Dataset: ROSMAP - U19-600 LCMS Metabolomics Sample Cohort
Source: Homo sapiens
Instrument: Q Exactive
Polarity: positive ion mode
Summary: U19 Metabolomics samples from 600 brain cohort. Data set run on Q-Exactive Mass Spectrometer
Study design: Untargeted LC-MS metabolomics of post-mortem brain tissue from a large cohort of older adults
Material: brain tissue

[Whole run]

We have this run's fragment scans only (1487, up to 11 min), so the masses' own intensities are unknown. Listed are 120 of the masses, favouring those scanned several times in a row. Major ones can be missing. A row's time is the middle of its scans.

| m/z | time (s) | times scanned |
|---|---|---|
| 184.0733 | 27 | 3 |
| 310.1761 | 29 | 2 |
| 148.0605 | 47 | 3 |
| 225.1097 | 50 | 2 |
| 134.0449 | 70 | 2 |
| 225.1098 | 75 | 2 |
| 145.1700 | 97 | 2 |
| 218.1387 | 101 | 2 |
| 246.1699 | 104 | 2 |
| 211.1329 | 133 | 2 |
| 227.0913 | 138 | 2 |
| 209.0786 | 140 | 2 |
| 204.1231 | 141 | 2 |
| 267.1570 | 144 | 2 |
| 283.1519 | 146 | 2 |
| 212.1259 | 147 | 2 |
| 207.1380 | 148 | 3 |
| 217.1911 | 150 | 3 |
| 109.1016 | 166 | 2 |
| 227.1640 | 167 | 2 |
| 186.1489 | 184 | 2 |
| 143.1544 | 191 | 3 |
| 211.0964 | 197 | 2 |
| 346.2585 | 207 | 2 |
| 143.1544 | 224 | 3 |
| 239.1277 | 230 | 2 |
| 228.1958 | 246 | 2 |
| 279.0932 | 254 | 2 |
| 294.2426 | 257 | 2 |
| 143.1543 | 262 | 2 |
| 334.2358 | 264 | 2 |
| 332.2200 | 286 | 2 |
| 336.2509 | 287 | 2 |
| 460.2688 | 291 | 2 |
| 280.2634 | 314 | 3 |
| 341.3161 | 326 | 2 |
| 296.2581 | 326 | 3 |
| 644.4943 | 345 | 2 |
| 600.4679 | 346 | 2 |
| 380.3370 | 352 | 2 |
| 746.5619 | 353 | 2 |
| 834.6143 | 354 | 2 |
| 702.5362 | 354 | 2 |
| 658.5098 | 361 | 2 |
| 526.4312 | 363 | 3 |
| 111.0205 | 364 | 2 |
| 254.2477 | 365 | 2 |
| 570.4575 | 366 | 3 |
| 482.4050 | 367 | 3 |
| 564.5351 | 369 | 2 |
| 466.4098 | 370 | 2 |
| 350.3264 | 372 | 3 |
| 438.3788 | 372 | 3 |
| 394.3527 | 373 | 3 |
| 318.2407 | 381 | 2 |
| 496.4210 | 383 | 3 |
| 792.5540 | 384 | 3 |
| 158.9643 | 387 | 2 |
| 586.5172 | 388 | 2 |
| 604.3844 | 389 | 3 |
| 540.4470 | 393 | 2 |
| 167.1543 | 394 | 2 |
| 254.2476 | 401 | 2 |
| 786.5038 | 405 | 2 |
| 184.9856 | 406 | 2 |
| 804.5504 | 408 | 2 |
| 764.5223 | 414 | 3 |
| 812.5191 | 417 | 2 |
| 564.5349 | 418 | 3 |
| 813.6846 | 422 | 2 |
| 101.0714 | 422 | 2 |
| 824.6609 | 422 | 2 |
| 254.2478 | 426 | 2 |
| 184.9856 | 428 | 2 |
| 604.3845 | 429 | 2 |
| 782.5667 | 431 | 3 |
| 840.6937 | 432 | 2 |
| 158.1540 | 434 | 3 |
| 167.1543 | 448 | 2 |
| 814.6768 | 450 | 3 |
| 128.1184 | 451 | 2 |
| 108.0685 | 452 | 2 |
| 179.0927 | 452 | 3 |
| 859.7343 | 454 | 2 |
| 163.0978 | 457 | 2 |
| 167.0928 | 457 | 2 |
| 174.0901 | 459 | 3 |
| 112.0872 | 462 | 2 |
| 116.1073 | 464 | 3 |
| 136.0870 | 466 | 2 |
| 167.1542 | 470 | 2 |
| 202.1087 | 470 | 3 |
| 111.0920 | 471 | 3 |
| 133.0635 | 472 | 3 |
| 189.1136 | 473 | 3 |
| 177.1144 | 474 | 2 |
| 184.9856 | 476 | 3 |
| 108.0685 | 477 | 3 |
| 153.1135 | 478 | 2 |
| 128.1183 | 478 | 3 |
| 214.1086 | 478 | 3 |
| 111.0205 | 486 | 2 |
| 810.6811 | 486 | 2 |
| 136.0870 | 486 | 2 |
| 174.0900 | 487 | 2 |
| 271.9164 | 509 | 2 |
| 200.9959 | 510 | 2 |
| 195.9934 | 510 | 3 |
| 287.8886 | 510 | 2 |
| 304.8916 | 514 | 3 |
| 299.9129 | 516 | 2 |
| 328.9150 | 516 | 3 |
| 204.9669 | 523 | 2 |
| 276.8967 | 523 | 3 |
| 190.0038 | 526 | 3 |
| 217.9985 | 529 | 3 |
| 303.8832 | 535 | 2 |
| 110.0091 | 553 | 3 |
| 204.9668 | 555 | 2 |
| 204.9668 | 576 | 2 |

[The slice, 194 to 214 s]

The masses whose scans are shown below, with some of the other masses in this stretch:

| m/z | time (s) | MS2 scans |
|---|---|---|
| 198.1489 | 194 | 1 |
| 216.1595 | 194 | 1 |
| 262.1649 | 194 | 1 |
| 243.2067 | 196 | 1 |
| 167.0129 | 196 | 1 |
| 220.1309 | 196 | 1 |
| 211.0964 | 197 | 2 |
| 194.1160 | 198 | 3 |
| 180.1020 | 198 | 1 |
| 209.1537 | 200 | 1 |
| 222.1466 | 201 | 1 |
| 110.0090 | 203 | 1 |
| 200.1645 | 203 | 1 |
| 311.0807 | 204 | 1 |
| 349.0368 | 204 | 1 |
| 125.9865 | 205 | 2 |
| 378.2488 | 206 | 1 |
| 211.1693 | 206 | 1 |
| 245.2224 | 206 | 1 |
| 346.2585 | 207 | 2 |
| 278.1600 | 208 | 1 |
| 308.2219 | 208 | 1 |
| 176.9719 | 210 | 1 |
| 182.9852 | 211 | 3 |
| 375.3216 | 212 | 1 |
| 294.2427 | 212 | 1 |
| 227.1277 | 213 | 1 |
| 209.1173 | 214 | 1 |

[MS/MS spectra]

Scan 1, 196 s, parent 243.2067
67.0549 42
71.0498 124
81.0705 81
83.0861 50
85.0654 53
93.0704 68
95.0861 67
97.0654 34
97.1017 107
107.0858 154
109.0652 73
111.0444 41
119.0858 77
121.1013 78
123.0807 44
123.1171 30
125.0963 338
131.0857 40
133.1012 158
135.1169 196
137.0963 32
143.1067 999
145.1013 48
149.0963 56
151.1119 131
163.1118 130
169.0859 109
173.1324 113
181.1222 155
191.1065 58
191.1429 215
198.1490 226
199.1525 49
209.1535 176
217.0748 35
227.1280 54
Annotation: Ion formula probably C13H27N2O2+. This spectrum alone may not be enough to confirm it.

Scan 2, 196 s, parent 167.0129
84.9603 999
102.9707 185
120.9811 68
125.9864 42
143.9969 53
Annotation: Reads as inorganic or metal-containing ion.

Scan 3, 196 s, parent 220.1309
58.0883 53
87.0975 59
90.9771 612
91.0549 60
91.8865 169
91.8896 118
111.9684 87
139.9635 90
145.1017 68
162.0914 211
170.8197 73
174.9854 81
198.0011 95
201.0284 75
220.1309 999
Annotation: Reads as inorganic or metal-containing ion. This scan alone may not settle the call.

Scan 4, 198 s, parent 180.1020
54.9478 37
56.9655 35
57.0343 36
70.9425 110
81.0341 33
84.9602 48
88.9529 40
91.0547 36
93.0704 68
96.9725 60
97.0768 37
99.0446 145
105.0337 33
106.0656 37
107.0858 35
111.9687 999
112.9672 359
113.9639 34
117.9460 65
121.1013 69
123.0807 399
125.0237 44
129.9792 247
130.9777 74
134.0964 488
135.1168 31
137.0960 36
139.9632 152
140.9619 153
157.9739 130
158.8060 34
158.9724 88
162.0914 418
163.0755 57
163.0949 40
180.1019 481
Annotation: Assigned product ions: 162.0914 C10H12NO+, 134.0964 C9H12N+, 123.0807 C8H11O+, 121.1013 C9H13+, 99.0446 C5H7O2+, 93.0704 C7H9+. Ion formula probably C10H14NO2+. Some main peaks are unassigned, so the spectrum may be mixed.

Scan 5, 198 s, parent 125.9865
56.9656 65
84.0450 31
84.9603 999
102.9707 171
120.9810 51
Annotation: Probably not a sample metabolite as such: calcium adduct ion, CaC3H4NO2+.

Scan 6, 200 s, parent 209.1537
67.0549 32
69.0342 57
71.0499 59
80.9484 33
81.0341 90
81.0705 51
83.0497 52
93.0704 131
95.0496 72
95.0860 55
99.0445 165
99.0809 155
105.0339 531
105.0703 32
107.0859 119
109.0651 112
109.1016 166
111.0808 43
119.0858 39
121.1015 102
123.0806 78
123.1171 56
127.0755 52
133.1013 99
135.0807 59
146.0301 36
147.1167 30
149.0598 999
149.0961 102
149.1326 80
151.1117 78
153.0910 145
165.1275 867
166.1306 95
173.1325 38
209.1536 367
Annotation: C13H21O2+; most likely C13H20O2 as [M+H]+. No structure assigned.

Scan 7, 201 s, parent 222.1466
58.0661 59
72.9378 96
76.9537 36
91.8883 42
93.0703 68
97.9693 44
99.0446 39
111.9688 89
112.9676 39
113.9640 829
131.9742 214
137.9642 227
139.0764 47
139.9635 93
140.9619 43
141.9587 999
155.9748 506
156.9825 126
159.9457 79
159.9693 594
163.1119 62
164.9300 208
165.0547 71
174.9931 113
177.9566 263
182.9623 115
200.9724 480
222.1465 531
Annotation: The ion is C11H21NNaO2+. This ion alone may not settle the call. Some main peaks are unassigned, so the spectrum may be mixed.

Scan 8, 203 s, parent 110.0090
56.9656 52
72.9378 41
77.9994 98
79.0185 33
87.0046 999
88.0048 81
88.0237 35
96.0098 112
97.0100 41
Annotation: Probably not a sample metabolite as such: magnesium adduct ion, MgC3H4NO2+.

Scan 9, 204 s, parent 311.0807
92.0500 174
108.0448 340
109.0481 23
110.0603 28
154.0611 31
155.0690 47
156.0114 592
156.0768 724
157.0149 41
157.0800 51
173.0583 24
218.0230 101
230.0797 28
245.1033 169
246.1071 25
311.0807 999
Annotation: Peaks explained: 156.0768 C6H10N3O2+, 156.0114 C6H6NO2S+, 108.0448 C6H6NO+, 92.0500 C6H6N+. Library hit: Sulfadimethoxine; C12H14N4O4S; [M+H]+; COc1cc(NS(=O)(=O)c2ccc(N)cc2)nc(OC)n1. Could also be Sulfadoxine (COc1ncnc(NS(=O)(=O)c2ccc(N)cc2)c1OC). (Benzenoids > Benzene and substituted derivatives)

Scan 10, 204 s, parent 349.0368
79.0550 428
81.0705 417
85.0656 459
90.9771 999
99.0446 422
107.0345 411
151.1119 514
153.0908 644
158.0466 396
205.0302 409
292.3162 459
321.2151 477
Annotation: Elutes with scan 9, and the two masses fit one molecule, C12H14N4O4S, as [M+H]+ there and [M+K]+ here. The ion is then C12H14KN4O4S+.

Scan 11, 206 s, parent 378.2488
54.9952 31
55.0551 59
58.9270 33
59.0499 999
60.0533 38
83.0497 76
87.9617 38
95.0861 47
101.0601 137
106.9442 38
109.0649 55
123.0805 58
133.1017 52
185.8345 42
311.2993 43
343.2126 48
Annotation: Assigned product ions: 101.0601 C5H9O2+, 83.0497 C5H7O+, 59.0499 C3H7O+, 55.0551 C4H7+. C18H36NO7+; most likely C18H32O7 as [M+NH4]+. No structure assigned.

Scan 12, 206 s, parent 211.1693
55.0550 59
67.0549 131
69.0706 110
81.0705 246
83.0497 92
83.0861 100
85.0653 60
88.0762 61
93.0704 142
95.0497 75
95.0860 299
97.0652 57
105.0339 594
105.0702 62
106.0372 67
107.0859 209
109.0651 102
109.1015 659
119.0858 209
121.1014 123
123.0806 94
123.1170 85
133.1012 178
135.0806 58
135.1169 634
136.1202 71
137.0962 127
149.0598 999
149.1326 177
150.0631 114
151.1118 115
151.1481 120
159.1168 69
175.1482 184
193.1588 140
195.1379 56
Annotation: C13H23O2+; most likely C13H22O2 as [M+H]+. No structure assigned.

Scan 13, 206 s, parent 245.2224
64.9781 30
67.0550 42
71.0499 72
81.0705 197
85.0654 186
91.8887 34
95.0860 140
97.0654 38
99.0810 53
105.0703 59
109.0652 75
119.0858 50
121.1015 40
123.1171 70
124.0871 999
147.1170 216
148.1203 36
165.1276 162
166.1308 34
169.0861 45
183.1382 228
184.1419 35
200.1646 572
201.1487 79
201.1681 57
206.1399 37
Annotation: Precursor loses C2H7N to 200.1646. Fragments with one fitting formula: 123.1171 C9H15+, 99.0810 C6H11O+, 95.0860 C7H11+, 85.0654 C5H9O+.

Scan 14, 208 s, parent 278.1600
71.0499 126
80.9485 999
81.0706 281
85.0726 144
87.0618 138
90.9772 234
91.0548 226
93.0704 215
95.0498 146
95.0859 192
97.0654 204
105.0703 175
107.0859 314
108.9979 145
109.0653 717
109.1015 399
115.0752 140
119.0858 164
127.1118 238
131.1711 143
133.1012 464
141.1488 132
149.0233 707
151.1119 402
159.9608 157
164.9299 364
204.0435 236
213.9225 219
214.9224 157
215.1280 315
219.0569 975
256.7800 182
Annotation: Ion formula probably C12H24NO6+. This spectrum alone may not be enough to confirm it.

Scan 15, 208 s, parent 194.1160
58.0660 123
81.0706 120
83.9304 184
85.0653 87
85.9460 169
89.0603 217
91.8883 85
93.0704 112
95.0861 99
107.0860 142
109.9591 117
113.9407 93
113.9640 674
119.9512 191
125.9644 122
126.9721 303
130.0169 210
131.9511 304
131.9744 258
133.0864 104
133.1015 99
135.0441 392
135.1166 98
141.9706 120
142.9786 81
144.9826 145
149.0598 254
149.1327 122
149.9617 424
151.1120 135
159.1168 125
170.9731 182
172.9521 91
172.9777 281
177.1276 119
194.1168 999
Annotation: Reads as inorganic or metal-containing ion. This scan alone may not settle the call.

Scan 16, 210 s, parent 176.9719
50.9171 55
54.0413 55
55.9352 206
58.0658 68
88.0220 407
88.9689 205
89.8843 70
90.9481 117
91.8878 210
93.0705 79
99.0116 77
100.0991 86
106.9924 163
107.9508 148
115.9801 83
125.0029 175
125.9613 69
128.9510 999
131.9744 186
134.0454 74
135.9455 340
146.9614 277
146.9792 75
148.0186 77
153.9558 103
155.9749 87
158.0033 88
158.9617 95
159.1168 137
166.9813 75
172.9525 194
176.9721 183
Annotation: Reads as inorganic or metal-containing ion.

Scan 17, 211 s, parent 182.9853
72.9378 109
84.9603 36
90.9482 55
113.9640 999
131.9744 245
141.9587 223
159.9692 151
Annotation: Reads as inorganic or metal-containing ion.

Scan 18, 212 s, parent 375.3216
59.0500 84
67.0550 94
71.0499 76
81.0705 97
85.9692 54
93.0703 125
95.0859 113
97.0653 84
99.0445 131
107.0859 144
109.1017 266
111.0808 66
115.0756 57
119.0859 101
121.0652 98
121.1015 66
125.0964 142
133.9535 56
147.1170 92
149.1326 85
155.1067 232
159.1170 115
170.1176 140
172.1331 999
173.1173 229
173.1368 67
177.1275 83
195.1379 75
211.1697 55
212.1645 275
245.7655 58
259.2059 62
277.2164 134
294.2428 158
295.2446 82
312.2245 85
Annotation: Candidate ion formulas, none certain: C20H43N2O4+, score 0.59. Fragments with one fitting formula: 173.1173 C9H17O3+, 172.1331 C9H18NO2+, 155.1067 C9H15O2+, 109.1017 C8H13+, 107.0859 C8H11+.

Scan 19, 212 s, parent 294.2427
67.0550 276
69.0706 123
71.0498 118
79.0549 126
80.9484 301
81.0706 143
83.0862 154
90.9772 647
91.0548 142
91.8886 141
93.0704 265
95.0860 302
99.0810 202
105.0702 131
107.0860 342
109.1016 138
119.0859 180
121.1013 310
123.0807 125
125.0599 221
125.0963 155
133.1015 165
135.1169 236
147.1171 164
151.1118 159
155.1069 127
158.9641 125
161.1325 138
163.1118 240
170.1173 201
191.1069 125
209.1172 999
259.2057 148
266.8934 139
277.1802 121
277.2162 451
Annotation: The ion is C18H32NO2+.

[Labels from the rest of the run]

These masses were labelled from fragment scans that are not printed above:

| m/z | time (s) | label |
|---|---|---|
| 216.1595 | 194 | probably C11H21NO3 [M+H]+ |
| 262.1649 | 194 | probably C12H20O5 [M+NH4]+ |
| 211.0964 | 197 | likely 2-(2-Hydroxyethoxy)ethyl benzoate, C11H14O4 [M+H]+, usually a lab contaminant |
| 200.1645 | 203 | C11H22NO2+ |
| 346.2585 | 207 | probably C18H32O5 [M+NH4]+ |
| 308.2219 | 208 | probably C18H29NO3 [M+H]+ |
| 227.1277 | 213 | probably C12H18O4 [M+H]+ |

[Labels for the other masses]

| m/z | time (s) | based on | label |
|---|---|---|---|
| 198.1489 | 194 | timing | probably [M+H-H2O]+ of the molecule that gives 216.1595 (C11H21NO3) |
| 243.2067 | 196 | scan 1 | tentatively C13H27N2O2+ |
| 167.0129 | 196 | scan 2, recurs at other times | probably an inorganic or metal-containing ion (perhaps background, or a peak's tail) |
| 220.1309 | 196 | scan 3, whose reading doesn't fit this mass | unlabelled |
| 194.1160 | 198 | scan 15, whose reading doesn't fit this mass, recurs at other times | unlabelled (perhaps background, or a peak's tail) |
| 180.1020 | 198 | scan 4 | tentatively C10H14NO2+ (the spectrum may be mixed) |
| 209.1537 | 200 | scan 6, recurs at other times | probably C13H20O2 [M+H]+ (perhaps background, or a peak's tail) |
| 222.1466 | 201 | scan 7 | probably C11H21NNaO2+ (the spectrum may be mixed) |
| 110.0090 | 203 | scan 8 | probably a magnesium adduct ion |
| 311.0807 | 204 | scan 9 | putatively Sulfadimethoxine or an isomer, C12H14N4O4S [M+H]+, often an added standard |
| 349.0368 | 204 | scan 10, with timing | probably [M+K]+ of the molecule that gives 311.0807 (putatively Sulfadimethoxine or an isomer), often an added standard |
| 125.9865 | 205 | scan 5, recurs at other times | probably a calcium adduct ion (perhaps background, or a peak's tail) |
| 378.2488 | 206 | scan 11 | probably C18H32O7 [M+NH4]+ |
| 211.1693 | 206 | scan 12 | probably C13H22O2 [M+H]+ |
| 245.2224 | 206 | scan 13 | unlabelled |
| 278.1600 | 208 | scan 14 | tentatively C12H24NO6+ |
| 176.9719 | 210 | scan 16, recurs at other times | probably an inorganic or metal-containing ion (perhaps background, or a peak's tail) |
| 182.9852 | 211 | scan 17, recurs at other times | probably an inorganic or metal-containing ion (perhaps background, or a peak's tail) |
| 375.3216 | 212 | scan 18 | unlabelled |
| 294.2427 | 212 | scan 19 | C18H32NO2+ |
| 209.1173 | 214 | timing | probably [M+H-H2O]+ of the molecule that gives 227.1277 (C12H18O4) |

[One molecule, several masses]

- At 194 s, 2 masses probably come from one molecule, C11H21NO3: 216.1595 [M+H]+ and 198.1489 [M+H-H2O]+.
- At 204 s, 2 masses probably come from one molecule, putatively Sulfadimethoxine or an isomer (C12H14N4O4S), often an added standard: 311.0807 [M+H]+ and 349.0368 [M+K]+.
- At 213 s, 2 masses probably come from one molecule, C12H18O4: 227.1277 [M+H]+ and 209.1173 [M+H-H2O]+.